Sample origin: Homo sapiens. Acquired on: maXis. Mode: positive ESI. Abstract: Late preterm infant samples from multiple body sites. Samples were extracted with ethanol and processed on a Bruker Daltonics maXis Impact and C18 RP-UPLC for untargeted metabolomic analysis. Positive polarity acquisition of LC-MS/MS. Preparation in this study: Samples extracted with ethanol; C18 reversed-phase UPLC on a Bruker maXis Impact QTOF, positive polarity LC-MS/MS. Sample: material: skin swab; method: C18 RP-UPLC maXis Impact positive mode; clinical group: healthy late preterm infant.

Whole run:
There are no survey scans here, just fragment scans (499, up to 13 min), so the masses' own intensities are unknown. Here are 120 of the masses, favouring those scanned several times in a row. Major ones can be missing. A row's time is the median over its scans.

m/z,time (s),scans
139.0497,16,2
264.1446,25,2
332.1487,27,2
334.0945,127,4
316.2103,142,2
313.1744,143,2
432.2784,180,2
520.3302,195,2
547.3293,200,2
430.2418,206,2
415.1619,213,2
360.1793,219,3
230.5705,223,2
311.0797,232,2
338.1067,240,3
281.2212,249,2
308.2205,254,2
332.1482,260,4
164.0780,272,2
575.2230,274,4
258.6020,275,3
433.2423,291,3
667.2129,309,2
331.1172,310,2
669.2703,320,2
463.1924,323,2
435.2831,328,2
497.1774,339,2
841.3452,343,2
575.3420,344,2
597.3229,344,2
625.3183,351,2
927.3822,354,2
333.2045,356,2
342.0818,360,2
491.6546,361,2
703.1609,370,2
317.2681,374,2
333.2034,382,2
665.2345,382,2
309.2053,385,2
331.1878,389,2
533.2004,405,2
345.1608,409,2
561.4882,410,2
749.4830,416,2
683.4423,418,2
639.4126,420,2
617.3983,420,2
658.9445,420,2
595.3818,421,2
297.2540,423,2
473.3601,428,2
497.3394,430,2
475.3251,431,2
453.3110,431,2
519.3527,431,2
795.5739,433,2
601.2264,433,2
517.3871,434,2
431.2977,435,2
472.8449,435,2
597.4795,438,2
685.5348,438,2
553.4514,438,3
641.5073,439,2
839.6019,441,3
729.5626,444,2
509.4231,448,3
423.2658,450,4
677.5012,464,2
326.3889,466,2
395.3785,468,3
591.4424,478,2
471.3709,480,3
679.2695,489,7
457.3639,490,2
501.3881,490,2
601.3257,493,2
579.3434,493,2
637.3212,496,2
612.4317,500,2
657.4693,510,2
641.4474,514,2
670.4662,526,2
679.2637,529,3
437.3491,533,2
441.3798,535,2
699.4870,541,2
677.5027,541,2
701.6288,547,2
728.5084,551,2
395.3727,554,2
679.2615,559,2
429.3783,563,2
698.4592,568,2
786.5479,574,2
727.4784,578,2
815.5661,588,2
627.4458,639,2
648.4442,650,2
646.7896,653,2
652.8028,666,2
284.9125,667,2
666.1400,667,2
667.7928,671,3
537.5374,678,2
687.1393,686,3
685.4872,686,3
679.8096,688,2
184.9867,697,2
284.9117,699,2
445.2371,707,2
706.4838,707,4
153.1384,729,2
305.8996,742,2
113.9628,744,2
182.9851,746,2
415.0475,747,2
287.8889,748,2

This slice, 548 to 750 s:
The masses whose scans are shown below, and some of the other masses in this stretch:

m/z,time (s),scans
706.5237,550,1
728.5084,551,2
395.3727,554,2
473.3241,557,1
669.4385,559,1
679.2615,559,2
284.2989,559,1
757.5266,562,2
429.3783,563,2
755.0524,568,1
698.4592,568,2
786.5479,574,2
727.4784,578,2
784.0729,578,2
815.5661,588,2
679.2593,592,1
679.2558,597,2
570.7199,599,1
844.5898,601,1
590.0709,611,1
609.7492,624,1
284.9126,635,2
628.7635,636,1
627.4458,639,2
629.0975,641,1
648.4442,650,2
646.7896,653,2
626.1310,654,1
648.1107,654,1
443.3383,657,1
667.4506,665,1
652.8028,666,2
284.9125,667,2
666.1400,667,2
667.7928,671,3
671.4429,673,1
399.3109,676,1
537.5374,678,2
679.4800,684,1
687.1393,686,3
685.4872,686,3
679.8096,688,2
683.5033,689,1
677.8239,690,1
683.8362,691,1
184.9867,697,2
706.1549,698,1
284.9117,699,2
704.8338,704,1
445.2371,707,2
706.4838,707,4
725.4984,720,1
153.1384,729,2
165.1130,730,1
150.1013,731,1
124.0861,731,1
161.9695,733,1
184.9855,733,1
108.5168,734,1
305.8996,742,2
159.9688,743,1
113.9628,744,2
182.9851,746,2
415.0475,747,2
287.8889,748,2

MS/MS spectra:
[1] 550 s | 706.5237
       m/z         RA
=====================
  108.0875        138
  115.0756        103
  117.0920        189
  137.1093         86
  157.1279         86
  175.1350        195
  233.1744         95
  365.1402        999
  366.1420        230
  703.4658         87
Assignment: Fragments with one fitting formula: 137.1093 C8H13N2+.

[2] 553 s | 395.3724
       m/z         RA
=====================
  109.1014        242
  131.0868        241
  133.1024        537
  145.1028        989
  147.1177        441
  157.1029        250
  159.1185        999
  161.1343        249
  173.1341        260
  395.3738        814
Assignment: Ranked ion formulas (unconfirmed): C29H47+ 0.36.

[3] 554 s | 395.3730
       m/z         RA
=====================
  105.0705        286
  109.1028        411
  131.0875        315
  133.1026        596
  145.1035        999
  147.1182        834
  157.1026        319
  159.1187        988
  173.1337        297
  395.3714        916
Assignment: Fragments with one fitting formula: 109.1028 C8H13+.

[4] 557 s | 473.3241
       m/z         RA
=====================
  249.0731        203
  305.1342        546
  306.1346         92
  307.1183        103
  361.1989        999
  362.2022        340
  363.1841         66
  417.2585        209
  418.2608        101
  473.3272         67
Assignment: Ion formula probably C29H46O3P+. This scan alone may not settle the call. Some main peaks are unassigned, so the spectrum may be mixed.

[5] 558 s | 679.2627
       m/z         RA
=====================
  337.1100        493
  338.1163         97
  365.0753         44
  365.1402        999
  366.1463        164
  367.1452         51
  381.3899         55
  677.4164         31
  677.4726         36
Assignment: Ranked ion formulas (unconfirmed): C33H43O15+ 0.29.

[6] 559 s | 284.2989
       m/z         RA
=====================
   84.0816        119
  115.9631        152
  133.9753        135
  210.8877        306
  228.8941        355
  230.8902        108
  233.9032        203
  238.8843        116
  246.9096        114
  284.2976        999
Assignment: Reads as inorganic or metal-containing ion. Confidence 0.80.

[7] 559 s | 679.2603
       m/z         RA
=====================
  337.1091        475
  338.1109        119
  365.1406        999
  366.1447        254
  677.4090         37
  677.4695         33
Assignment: Ranked ion formulas (unconfirmed): C33H43O15+ 0.40; C31H44NaO15+ 0.09.

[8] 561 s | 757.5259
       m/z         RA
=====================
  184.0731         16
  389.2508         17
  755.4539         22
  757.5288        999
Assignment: Ion formula probably C42H75N2NaO6P+. This ion alone may not settle the call. Confidence 0.88.

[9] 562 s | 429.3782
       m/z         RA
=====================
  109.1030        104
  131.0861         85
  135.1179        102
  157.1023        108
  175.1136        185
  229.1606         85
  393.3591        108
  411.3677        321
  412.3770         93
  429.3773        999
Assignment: Tentatively CCC(CCC(C)C1CCC2C3C(=O)C=C4CC(O)CCC4(C)C3CCC12C)C(C)C or a related isomer (C29H48O2, [M+H]+). Confidence 0.51. Class: Steroids and steroid derivatives.
Chance of each structure for C29H48O2 [M+H]+:
  CCC(CCC(C)C1CCC2C3C(=O)C=C4CC(O)CCC4(C)C3CCC12C)C(C)C (0.35)
  CCC(CCC(C)C1CCC2C3C(C=O)=C4CC(O)CCC4(C)C3CCC12C)C(C)C (0.07)
  Stigmastane-3,6-dione, CCC(CCC(C)C1CCC2C3CC(=O)C4CC(=O)CCC4(C)C3CCC12C)C(C)C (0.05)
  not listed (0.53)
Peak assignments:
  m/z 109.1030 C8H13+
  m/z 131.0861 C10H11+
  m/z 135.1179 C10H15+
  m/z 157.1023 C12H13+
  m/z 175.1136 C12H15O+
  m/z 229.1606 C16H21O+
  m/z 411.3677 C29H47O+ (H2O lost)
  m/z 429.3773 C29H49O2+ (precursor)

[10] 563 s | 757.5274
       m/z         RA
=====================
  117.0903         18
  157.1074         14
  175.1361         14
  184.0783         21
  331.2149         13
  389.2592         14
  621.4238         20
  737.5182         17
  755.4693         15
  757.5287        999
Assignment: Ion formula probably C42H75N2NaO6P+. This ion alone may not settle the call. Confidence 0.88.
Peak assignments:
  m/z 117.0903 C6H13O2+
  m/z 757.5287 C42H75N2NaO6P+ (precursor)

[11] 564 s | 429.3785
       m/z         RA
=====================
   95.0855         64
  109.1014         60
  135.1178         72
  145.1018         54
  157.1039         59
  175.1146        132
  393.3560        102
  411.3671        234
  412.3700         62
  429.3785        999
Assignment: Ion C29H49O2+, likely [M+H]+ of C29H48O2; structure open. Confidence 0.82. Class: Steroids and steroid derivatives. This scan alone may not settle the call.
Chance of each structure for C29H48O2 [M+H]+:
  CCC(CCC(C)C1CCC2C3C(=O)C=C4CC(O)CCC4(C)C3CCC12C)C(C)C (0.27)
  CCC(CCC(C)C1CCC2C3C(C=O)=C4CC(O)CCC4(C)C3CCC12C)C(C)C (0.08)
  Stigmastane-3,6-dione, CCC(CCC(C)C1CCC2C3CC(=O)C4CC(=O)CCC4(C)C3CCC12C)C(C)C (0.04)
  CCC(CCC(C)C1CCC2C3C(=O)C(=O)C4CCCCC4(C)C3CCC12C)C(C)C (0.03)
  not listed (0.58)
Peak assignments:
  m/z 95.0855 C7H11+
  m/z 109.1014 C8H13+
  m/z 135.1178 C10H15+
  m/z 145.1018 C11H13+
  m/z 393.3560 C29H45+ (2 H2O lost)
  m/z 411.3671 C29H47O+ (H2O lost)
  m/z 429.3785 C29H49O2+ (precursor)

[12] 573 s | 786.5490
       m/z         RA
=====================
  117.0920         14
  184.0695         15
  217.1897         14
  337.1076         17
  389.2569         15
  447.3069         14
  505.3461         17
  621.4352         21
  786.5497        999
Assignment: Ion formula probably C44H78NNaO7P+. This ion alone may not settle the call.

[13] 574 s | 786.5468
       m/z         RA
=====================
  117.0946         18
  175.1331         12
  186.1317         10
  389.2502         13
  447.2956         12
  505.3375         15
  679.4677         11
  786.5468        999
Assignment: Ion formula probably C44H78NNaO7P+. This ion alone may not settle the call.

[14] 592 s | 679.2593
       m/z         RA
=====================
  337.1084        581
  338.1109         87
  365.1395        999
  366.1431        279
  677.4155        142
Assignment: Ranked ion formulas (unconfirmed): C33H43O15+ 0.21.

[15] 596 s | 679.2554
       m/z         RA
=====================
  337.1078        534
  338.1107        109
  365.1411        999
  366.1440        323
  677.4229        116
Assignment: Ranked ion formulas (unconfirmed): C40H39O10+ 0.11.

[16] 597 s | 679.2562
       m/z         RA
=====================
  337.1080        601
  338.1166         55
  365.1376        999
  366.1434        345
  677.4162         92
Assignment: Ranked ion formulas (unconfirmed): C33H43O15+ 0.12.

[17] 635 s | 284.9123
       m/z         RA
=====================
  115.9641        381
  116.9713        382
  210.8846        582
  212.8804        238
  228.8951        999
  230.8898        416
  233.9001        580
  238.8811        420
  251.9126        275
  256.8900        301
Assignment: Reads as inorganic or metal-containing ion. Confidence 0.80.

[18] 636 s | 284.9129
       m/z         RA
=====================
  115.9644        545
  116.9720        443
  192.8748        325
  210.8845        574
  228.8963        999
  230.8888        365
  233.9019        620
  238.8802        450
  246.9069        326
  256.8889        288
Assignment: Reads as inorganic or metal-containing ion. Confidence 0.80.

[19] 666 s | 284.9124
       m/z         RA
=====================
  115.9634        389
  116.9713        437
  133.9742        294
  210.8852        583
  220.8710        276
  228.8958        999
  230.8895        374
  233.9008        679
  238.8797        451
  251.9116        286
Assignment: Reads as inorganic or metal-containing ion. Confidence 0.80.

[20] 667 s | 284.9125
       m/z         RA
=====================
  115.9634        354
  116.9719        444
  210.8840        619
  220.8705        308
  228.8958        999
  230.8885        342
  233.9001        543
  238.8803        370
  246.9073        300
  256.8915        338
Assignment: Reads as inorganic or metal-containing ion. Confidence 0.80.

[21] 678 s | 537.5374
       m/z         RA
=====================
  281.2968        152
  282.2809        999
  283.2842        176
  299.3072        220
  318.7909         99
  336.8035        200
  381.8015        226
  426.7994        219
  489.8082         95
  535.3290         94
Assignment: Tentatively N-[2-(hexadecanoylamino)ethyl]hexadecanamide, CCCCCCCCCCCCCCCC(=O)NCCNC(=O)CCCCCCCCCCCCCCC or a related isomer (C34H68N2O2, [M+H]+). Confidence 0.65. Class: Fatty Acyls.
Peak assignments:
  m/z 281.2968 C18H37N2+
  m/z 282.2809 C18H36NO+
  m/z 299.3072 C18H39N2O+

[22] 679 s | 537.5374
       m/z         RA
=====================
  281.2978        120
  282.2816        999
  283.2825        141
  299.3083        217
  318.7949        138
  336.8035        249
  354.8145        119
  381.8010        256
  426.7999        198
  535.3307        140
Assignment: Tentatively N-[2-(hexadecanoylamino)ethyl]hexadecanamide, CCCCCCCCCCCCCCCC(=O)NCCNC(=O)CCCCCCCCCCCCCCC or a related isomer (C34H68N2O2, [M+H]+). Some main peaks are unassigned, so the spectrum may be mixed.

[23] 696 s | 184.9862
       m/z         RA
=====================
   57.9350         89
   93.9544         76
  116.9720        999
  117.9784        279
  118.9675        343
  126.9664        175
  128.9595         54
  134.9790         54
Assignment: Reads as inorganic or metal-containing ion. Confidence 0.80.

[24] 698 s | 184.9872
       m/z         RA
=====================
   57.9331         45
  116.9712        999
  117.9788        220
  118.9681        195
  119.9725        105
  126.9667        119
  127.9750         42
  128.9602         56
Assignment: Reads as inorganic or metal-containing ion. Confidence 0.80.

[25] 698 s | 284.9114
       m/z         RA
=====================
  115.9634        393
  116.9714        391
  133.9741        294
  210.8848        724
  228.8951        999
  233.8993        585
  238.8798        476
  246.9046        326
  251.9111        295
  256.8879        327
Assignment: Reads as inorganic or metal-containing ion. Confidence 0.80.

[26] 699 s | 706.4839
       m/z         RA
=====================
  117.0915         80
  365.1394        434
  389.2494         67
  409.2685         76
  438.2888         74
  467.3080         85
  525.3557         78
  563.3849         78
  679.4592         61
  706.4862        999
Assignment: Ranked ion formulas (unconfirmed): C40H69NO7P+ 0.16.

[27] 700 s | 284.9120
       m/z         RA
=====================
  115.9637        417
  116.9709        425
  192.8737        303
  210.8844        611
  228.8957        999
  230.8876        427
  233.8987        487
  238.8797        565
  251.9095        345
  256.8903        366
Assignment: Reads as inorganic or metal-containing ion. Confidence 0.80.

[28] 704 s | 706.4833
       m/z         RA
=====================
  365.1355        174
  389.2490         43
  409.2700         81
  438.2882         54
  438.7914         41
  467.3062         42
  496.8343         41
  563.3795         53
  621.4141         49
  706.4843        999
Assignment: Ranked ion formulas (unconfirmed): C40H69NO7P+ 0.21.

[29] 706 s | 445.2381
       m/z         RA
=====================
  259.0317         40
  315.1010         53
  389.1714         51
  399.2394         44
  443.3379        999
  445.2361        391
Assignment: Ion formula probably C20H39NaO7P+. Some main peaks are unassigned, so the spectrum may be mixed.

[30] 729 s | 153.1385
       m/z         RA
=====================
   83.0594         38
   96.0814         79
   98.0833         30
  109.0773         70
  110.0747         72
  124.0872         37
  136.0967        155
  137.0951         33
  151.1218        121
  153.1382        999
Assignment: The ion is C9H17N2+. This scan alone may not settle the call.

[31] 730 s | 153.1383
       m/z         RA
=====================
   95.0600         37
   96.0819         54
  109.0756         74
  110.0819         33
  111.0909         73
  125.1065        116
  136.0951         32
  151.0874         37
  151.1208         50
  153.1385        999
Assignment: The ion is C9H17N2+. This scan alone may not settle the call. Confidence 0.97.
Peak assignments:
  m/z 95.0600 C5H7N2+ (C4H10 lost)
  m/z 96.0819 C6H10N+ (C3H7N lost)
  m/z 109.0756 C6H9N2+ (C3H8 lost)
  m/z 111.0909 C6H11N2+ (C3H6 lost)
  m/z 125.1065 C7H13N2+ (C2H4 lost)
  m/z 153.1385 C9H17N2+ (precursor)

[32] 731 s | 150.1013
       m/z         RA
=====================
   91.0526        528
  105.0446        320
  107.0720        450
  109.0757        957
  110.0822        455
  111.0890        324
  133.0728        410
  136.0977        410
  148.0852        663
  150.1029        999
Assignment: Ion formula probably C8H12N3+. Confidence 0.88.
Peak assignments:
  m/z 91.0526 C7H7+ (CH5N3 lost)
  m/z 105.0446 C6H5N2+ (C2H7N lost)
  m/z 109.0757 C6H9N2+ (C2H3N lost)
  m/z 150.1029 C8H12N3+ (precursor)

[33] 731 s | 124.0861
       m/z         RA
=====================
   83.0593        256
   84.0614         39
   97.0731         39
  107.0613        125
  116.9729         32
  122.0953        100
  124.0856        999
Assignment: The ion is C6H10N3+. This scan alone may not settle the call. Confidence 0.98.
Peak assignments:
  m/z 83.0593 C4H7N2+ (C2H3N lost)
  m/z 107.0613 C6H7N2+ (NH3 lost)
  m/z 124.0856 C6H10N3+ (precursor)

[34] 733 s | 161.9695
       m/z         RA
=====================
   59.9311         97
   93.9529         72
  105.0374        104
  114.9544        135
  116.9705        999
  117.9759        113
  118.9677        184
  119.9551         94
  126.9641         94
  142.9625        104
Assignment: Reads as inorganic or metal-containing ion. This scan alone may not settle the call. Confidence 0.72.

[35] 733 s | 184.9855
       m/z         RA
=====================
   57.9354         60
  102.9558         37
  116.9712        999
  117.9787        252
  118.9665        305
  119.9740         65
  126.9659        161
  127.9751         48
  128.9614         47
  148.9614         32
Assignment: Reads as inorganic or metal-containing ion. Confidence 0.80.

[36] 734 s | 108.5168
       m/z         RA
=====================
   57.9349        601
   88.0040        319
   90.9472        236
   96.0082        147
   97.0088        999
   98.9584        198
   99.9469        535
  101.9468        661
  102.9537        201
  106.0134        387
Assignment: Reads as inorganic or metal-containing ion. This scan alone may not settle the call. Confidence 0.74.

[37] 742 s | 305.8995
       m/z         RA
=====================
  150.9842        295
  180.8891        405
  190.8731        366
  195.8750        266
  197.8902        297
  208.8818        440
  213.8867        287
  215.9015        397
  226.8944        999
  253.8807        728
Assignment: Reads as inorganic or metal-containing ion. Confidence 0.80.

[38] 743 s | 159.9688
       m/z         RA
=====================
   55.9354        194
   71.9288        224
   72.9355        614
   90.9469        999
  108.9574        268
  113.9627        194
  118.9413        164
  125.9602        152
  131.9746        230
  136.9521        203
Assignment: Reads as inorganic or metal-containing ion. Confidence 0.80.

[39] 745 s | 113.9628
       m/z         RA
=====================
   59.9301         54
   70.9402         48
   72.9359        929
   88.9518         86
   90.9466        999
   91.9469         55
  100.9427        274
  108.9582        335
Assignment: Reads as inorganic or metal-containing ion. Confidence 0.80.

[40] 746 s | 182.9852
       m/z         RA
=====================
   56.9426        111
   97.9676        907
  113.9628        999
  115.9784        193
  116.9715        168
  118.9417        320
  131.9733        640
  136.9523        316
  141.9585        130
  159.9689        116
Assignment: Reads as inorganic or metal-containing ion. Confidence 0.80.

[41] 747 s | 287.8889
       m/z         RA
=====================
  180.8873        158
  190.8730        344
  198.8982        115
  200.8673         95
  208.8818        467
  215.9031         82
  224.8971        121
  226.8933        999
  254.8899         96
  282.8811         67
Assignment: Reads as inorganic or metal-containing ion. Confidence 0.80.

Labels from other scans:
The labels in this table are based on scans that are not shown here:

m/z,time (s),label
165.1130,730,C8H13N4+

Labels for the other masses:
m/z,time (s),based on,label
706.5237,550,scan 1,unknown
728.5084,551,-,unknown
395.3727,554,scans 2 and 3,unknown
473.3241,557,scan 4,tentatively C29H46O3P+ (the spectrum may be mixed)
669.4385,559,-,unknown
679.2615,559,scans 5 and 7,unknown
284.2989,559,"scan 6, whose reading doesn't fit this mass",unknown
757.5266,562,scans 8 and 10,tentatively C42H75N2NaO6P+
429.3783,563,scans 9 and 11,"tentatively CCC(CCC(C)C1CCC2C3C(=O)C=C4CC(O)CCC4(C)C3CCC12C)C(C)C or an isomer, C29H48O2 [M+H]+"
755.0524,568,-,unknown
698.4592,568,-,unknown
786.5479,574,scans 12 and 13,tentatively C44H78NNaO7P+
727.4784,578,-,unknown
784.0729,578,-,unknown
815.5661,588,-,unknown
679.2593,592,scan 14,unknown
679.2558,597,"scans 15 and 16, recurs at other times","unknown (perhaps background, or a peak's tail)"
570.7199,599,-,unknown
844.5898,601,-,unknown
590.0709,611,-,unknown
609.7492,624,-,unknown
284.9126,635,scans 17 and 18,probably an inorganic or metal-containing ion
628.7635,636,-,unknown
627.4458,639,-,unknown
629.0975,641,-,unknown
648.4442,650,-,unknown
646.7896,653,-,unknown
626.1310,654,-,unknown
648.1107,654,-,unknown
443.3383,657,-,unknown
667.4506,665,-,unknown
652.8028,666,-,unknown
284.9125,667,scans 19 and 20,probably an inorganic or metal-containing ion
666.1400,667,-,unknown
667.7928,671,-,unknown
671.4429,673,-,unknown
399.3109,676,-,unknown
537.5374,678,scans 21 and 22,"tentatively N-[2-(hexadecanoylamino)ethyl]hexadecanamide or an isomer, C34H68N2O2 [M+H]+, usually a lab contaminant"
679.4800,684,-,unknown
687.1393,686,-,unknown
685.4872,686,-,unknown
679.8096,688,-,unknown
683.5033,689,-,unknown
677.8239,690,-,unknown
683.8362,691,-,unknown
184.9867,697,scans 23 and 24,probably an inorganic or metal-containing ion
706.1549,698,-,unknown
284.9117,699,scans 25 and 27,probably an inorganic or metal-containing ion
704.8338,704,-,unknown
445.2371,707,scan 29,tentatively C20H39NaO7P+ (the spectrum may be mixed)
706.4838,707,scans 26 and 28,unknown
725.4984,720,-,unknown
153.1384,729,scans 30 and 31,probably C9H17N2+
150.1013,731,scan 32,tentatively C8H12N3+
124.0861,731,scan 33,probably C6H10N3+
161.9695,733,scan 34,probably an inorganic or metal-containing ion
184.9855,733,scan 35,probably an inorganic or metal-containing ion
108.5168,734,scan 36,probably an inorganic or metal-containing ion
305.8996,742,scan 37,probably an inorganic or metal-containing ion
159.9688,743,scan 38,probably an inorganic or metal-containing ion
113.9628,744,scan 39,probably an inorganic or metal-containing ion
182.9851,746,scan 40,probably an inorganic or metal-containing ion
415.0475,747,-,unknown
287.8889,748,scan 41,probably an inorganic or metal-containing ion